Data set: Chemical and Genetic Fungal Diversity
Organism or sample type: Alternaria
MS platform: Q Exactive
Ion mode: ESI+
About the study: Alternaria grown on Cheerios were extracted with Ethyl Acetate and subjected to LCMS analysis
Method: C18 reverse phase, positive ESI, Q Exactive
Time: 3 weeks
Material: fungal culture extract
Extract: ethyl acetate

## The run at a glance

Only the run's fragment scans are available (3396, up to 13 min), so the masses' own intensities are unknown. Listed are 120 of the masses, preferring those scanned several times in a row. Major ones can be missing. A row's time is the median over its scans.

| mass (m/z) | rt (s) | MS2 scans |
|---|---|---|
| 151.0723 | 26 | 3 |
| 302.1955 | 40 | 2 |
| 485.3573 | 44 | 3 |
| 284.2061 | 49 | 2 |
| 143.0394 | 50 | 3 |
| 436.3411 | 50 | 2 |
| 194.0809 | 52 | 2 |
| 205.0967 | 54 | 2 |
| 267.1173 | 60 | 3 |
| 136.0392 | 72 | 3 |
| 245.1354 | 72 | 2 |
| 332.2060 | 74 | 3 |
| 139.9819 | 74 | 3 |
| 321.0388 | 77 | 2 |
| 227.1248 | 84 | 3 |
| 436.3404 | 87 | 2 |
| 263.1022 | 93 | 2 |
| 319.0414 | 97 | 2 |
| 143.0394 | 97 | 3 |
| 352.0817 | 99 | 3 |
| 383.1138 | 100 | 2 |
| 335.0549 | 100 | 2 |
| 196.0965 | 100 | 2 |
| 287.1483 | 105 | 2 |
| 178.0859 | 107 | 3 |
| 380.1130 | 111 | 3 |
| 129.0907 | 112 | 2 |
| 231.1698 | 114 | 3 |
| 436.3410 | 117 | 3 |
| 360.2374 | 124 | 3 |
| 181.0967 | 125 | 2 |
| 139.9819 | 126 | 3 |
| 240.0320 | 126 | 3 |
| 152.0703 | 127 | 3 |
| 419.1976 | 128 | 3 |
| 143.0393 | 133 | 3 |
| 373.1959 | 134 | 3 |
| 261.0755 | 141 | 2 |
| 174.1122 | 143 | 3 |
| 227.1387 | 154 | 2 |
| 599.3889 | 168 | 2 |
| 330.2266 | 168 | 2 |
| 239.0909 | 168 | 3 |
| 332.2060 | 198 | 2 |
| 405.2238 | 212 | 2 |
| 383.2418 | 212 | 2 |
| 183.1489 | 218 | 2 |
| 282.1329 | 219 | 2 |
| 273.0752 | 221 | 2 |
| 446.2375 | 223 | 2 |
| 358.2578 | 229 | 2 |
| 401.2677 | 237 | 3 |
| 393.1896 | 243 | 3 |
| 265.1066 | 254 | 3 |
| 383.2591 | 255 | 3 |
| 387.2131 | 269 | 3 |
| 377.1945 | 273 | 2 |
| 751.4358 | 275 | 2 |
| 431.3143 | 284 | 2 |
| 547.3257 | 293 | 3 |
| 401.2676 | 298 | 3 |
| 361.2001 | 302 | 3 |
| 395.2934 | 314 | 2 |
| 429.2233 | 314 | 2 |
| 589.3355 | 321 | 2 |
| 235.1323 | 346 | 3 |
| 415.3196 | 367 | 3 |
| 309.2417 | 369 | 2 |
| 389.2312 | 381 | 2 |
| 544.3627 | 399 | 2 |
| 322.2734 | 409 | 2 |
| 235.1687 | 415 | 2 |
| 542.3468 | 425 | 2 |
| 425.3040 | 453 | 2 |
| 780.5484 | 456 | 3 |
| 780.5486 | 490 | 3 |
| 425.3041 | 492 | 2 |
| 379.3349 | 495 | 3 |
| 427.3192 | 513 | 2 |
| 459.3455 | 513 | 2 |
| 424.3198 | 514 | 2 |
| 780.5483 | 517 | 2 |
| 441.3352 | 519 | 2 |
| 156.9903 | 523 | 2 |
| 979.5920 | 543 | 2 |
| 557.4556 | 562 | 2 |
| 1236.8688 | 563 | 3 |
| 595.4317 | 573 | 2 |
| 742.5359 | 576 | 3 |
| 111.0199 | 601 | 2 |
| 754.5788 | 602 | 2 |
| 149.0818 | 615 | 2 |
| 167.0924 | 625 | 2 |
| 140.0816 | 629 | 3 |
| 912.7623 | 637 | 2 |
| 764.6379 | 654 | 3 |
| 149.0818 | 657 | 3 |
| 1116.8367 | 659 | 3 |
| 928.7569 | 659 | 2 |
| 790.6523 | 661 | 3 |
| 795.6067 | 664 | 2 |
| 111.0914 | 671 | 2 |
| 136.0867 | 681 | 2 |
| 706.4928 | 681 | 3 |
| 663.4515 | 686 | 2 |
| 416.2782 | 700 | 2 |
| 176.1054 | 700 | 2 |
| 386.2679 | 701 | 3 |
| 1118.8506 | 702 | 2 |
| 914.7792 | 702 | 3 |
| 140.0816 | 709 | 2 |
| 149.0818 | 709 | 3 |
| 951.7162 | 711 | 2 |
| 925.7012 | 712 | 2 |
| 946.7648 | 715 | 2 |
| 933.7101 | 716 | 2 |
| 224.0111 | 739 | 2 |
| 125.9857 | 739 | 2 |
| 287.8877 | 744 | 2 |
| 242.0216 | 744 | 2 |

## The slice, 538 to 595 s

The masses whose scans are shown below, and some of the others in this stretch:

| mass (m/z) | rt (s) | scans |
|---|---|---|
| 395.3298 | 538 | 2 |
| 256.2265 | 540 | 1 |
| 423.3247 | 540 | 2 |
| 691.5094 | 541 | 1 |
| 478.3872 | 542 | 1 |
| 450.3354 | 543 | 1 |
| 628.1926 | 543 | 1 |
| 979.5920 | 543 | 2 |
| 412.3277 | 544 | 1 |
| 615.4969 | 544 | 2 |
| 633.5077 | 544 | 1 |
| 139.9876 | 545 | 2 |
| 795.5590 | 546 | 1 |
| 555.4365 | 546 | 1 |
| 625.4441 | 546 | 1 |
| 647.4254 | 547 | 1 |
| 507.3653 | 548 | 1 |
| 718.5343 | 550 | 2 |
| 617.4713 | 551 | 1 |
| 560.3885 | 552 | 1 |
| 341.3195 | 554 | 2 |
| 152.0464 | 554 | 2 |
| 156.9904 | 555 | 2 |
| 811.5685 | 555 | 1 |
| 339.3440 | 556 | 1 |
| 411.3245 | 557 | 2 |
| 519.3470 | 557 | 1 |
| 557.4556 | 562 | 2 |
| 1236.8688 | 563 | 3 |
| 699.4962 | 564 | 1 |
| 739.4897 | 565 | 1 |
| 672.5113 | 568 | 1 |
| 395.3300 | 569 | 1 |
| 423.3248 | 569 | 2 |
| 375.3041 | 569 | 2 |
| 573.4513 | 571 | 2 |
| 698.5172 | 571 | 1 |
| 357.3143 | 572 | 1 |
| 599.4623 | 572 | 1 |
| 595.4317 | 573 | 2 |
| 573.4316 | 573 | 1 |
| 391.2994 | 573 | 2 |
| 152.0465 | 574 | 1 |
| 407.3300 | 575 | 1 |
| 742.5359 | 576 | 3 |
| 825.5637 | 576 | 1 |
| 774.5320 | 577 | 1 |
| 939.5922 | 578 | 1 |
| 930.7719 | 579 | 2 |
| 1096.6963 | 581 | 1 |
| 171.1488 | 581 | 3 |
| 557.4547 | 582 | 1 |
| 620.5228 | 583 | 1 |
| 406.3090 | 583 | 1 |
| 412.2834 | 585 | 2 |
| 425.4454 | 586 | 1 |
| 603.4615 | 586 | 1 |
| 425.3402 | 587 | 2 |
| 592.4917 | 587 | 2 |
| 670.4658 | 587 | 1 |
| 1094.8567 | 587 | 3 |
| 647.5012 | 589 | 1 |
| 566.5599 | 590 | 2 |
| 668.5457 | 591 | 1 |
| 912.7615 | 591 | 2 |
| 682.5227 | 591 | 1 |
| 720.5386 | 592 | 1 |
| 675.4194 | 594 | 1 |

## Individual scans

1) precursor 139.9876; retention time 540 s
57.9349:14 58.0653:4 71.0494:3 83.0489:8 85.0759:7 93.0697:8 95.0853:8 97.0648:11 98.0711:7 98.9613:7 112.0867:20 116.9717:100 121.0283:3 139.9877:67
Unassigned.

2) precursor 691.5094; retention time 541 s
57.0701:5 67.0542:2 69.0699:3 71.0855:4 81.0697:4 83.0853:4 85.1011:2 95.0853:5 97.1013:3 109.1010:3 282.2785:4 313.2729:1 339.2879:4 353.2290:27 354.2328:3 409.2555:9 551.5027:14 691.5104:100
By mass alone: 95.0853 C7H11+, 83.0853 C6H11+, 81.0697 C6H9+, 71.0855 C5H11+, 57.0701 C4H9+. Ranked ion formulas (unconfirmed): C39H72NaO8+ 0.18.

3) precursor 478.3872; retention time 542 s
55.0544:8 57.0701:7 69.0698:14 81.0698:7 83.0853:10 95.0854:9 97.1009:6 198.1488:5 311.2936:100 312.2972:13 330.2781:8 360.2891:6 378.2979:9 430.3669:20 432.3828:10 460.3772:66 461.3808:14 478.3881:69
Neutral losses: H2O to 460.3772. Best ion formula, uncertain: C29H52NO4+. This scan alone may not settle the call. (p = 0.81)

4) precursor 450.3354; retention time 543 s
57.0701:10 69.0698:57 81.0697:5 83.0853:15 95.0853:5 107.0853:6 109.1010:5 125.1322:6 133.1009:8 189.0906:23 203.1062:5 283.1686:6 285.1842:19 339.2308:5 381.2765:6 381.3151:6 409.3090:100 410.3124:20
By mass alone: 125.1322 C9H17+, 107.0853 C8H11+, 83.0853 C6H11+, 69.0698 C5H9+, 57.0701 C4H9+. Ranked ion formulas (unconfirmed): C30H44NO2+ 0.72.

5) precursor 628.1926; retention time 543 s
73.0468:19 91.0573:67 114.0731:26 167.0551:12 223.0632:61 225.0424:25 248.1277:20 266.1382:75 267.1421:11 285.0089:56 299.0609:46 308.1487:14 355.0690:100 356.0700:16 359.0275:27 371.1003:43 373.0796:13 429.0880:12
Reads as siloxane background ion. (p = 0.95)

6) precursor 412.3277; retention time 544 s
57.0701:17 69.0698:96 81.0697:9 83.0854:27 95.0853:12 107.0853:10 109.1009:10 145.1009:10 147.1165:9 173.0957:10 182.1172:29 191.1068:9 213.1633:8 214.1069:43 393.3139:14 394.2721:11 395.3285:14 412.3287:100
Best ion formula, uncertain: C28H43O2+. What was isolated is the M+1 isotope of that ion. (p = 0.63)

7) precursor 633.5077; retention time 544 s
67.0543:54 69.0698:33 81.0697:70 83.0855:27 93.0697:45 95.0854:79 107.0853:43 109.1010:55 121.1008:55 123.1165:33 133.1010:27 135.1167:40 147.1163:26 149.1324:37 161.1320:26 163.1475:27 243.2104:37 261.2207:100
Best ion formula, uncertain: C39H69O6+.

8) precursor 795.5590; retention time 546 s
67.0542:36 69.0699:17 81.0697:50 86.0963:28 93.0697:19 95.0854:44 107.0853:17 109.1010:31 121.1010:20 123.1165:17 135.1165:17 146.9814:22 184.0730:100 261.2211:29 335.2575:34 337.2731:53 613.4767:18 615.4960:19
Neutral losses: C6H12O6 to 615.4960. Best ion formula, uncertain: C42H81N2NaO8P+. Another ion of the same compound would help confirm this. (p = 0.80)

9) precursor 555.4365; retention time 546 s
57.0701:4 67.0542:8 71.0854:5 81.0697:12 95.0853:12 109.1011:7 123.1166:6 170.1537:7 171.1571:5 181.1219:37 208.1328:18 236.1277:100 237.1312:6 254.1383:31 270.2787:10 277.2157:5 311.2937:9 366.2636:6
Best ion formula, uncertain: C34H60NaO4+. Another ion of the same compound would help confirm this. Some main peaks are unassigned, so the spectrum may be mixed.

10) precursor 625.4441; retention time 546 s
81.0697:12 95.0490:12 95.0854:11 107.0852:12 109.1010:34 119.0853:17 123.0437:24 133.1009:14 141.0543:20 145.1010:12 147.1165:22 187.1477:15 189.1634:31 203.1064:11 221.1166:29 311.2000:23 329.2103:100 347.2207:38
Formula only (level 4): C39H60O6, [M+H]+.

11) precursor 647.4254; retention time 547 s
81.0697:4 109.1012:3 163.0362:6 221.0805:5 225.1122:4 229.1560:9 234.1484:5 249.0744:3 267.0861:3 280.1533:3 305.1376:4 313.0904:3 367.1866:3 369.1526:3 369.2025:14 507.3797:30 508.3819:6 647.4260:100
Appears at about the same time as scan 10, and the two masses fit one molecule, C39H60O6, as [M+H]+ there and [M+Na]+ here. Going by this scan only: By mass alone: 109.1012 C8H13+, 81.0697 C6H9+.

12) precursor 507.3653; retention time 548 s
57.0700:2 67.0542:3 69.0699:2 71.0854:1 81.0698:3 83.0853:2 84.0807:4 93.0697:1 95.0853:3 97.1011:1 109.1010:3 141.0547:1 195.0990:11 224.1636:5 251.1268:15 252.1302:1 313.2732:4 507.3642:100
By mass alone: 109.1010 C8H13+, 95.0853 C7H11+, 84.0807 C5H10N+, 81.0698 C6H9+, 67.0542 C5H7+. Commonly read as 84.0807 (lysine or pipecolate immonium), though other structures fit.

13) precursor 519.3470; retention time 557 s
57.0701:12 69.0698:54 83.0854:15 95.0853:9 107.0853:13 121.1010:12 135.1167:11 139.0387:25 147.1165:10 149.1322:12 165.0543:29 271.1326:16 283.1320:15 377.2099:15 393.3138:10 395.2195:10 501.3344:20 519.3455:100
By mass alone: 149.1322 C11H17+, 139.0387 C7H7O3+, 107.0853 C8H11+, 83.0854 C6H11+, 69.0698 C5H9+. Ranked ion formulas (unconfirmed): C34H47O4+ 0.77.

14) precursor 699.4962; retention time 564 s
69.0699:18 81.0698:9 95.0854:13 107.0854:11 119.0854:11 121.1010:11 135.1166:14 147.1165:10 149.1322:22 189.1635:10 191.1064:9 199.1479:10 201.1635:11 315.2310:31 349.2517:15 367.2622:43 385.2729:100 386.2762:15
By mass alone: 149.1322 C11H17+, 135.1166 C10H15+, 119.0854 C9H11+, 95.0854 C7H11+, 69.0699 C5H9+. Ranked ion formulas (unconfirmed): C46H67O5+ 0.60. The first would be C46H66O5 as [M+H]+.

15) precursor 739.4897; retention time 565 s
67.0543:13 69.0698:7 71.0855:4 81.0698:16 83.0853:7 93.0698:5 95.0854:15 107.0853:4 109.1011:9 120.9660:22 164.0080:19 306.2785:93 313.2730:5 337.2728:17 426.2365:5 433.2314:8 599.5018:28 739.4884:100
By mass alone: 109.1011 C8H13+, 95.0854 C7H11+, 81.0698 C6H9+, 69.0698 C5H9+, 67.0543 C5H7+.

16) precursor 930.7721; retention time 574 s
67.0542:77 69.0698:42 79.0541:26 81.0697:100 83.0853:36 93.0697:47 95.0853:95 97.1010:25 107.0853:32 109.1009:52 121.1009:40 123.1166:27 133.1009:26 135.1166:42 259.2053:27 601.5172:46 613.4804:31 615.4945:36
C57H104NO8+; most likely C57H100O8 as [M+NH4]+. No structure assigned. (p = 0.87)

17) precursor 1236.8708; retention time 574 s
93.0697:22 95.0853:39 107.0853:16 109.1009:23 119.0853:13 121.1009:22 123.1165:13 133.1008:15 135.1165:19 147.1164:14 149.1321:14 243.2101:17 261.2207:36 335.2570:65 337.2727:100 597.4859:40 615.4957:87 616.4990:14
By mass alone: 135.1165 C10H15+, 109.1009 C8H13+, 107.0853 C8H11+, 95.0853 C7H11+, 93.0697 C7H9+.

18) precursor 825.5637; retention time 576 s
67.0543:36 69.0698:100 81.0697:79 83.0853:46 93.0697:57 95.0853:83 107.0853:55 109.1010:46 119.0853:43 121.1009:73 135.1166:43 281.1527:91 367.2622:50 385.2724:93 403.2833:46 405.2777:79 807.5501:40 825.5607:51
By mass alone: 107.0853 C8H11+, 95.0853 C7H11+, 93.0697 C7H9+, 81.0697 C6H9+, 69.0698 C5H9+.

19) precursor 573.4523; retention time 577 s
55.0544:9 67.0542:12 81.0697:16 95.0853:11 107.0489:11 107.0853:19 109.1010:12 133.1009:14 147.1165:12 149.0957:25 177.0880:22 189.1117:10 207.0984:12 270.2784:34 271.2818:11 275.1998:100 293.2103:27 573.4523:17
By mass alone: 149.0957 C10H13O+, 147.1165 C11H15+, 107.0853 C8H11+, 81.0697 C6H9+, 67.0542 C5H7+.

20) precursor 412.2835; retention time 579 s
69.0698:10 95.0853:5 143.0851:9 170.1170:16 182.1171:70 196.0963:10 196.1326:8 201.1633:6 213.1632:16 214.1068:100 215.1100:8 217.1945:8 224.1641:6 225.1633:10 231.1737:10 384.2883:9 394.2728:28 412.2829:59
Neutral losses: H2O to 394.2728. Composition C26H38NO3+; not identified further. (p = 0.99)

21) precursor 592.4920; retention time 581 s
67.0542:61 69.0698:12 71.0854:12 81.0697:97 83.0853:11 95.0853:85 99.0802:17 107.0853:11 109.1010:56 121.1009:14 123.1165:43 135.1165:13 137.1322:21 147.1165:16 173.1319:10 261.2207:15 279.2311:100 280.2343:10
C36H66NO5+; most likely C36H62O5 as [M+NH4]+. No structure assigned. (p = 0.89)

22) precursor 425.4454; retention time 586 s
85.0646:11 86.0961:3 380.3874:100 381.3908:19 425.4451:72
Neutral losses: C2H7N to 380.3874. [M+H]+ of C27H56N2O; probably N-[3-(dimethylamino)propyl]docosanamide, CCCCCCCCCCCCCCCCCCCCCC(=O)NCCCN(C)C or a near isomer. (p = 0.72)

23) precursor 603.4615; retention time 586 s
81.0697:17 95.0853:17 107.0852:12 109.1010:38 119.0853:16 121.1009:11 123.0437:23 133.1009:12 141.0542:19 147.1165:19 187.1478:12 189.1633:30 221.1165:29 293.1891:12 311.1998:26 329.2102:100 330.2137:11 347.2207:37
C37H63O6+; most likely C37H62O6 as [M+H]+. No structure assigned. (p = 0.79)

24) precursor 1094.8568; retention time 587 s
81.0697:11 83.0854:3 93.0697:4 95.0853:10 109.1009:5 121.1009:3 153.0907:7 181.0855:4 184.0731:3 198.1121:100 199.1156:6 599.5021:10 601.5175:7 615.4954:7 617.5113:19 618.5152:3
By mass alone: 109.1009 C8H13+, 95.0853 C7H11+, 81.0697 C6H9+.

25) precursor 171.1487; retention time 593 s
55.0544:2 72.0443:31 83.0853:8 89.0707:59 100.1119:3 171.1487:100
C9H19N2O+; most likely C9H18N2O as [M+H]+. No structure assigned. (p = 0.90).
Structure candidates for C9H18N2O [M+H]+, most likely first:
- 3-Cyclohexyl-1,1-dimethylurea, CN(C)C(=O)NC1CCCCC1: 0.28
- none of these: 0.72

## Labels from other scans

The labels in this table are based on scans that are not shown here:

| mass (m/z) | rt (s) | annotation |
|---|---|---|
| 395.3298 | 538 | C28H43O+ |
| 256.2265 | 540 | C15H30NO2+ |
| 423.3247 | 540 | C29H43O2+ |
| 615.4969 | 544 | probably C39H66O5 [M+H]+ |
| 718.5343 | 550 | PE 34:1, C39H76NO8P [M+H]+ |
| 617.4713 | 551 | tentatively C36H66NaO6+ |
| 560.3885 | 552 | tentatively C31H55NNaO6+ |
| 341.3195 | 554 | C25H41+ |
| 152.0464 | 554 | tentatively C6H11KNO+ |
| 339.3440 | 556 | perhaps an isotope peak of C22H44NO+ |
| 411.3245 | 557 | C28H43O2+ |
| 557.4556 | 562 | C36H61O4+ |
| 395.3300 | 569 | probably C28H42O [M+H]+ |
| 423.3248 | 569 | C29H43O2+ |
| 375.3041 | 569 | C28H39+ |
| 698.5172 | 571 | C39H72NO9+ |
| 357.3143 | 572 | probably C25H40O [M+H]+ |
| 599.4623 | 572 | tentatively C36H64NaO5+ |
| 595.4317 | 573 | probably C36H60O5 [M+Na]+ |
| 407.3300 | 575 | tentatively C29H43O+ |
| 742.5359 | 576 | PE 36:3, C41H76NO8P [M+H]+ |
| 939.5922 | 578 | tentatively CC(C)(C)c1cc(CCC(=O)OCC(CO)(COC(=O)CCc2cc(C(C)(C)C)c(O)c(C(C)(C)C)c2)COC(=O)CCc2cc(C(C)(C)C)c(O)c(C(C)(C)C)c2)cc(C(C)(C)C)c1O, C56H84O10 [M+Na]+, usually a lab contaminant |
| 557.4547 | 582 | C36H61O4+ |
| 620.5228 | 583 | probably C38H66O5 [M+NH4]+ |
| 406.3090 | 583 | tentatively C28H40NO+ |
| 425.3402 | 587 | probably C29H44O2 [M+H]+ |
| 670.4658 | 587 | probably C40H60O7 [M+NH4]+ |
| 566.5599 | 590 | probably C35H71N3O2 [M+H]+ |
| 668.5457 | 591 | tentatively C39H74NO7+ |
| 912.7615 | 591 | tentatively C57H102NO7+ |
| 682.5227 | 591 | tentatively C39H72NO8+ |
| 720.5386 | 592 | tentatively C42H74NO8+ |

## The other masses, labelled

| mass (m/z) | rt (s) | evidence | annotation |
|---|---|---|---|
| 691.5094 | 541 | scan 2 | no label |
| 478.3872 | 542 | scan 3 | tentatively C29H52NO4+ |
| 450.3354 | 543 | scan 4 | no label |
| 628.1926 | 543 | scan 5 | probably a siloxane background ion |
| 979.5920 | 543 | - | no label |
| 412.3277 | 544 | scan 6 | perhaps an isotope peak of C28H43O2+ |
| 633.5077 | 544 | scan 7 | tentatively C39H69O6+ |
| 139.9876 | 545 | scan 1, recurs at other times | no label (perhaps background, or a peak's tail) |
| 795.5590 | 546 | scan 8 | tentatively C42H81N2NaO8P+ |
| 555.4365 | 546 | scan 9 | tentatively C34H60NaO4+ (the spectrum may be mixed) |
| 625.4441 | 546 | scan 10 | probably C39H60O6 [M+H]+ |
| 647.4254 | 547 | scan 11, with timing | probably [M+Na]+ of the molecule that gives 625.4441 (C39H60O6) |
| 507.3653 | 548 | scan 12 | no label |
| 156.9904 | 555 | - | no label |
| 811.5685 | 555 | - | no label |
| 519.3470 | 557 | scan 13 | no label |
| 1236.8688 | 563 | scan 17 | no label |
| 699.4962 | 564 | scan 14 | no label |
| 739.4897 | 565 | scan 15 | no label |
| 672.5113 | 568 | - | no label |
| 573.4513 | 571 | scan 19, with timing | probably [M+H]+ of the molecule that gives 595.4317 (C36H60O5) |
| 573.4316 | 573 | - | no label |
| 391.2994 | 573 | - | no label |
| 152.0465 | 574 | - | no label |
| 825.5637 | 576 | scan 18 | no label |
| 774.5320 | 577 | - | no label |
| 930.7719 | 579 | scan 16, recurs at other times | probably C57H100O8 [M+NH4]+ (perhaps background, or a peak's tail) |
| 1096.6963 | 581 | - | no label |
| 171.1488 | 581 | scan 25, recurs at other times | probably C9H18N2O [M+H]+ (perhaps background, or a peak's tail) |
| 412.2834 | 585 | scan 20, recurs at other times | C26H38NO3+ (perhaps background, or a peak's tail) |
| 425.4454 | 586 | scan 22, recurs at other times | likely N-[3-(dimethylamino)propyl]docosanamide or an isomer, C27H56N2O [M+H]+, usually a lab contaminant (perhaps background, or a peak's tail) |
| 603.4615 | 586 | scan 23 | probably C37H62O6 [M+H]+ |
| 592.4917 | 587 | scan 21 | probably C36H62O5 [M+NH4]+ |
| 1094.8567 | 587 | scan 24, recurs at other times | no label (perhaps background, or a peak's tail) |
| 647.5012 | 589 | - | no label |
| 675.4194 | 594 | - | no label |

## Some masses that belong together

- At 546 s, 2 masses probably come from one molecule, C39H60O6: 625.4441 [M+H]+ and 647.4254 [M+Na]+.
- At 573 s, 2 masses probably come from one molecule, C36H60O5: 595.4317 [M+Na]+ and 573.4513 [M+H]+.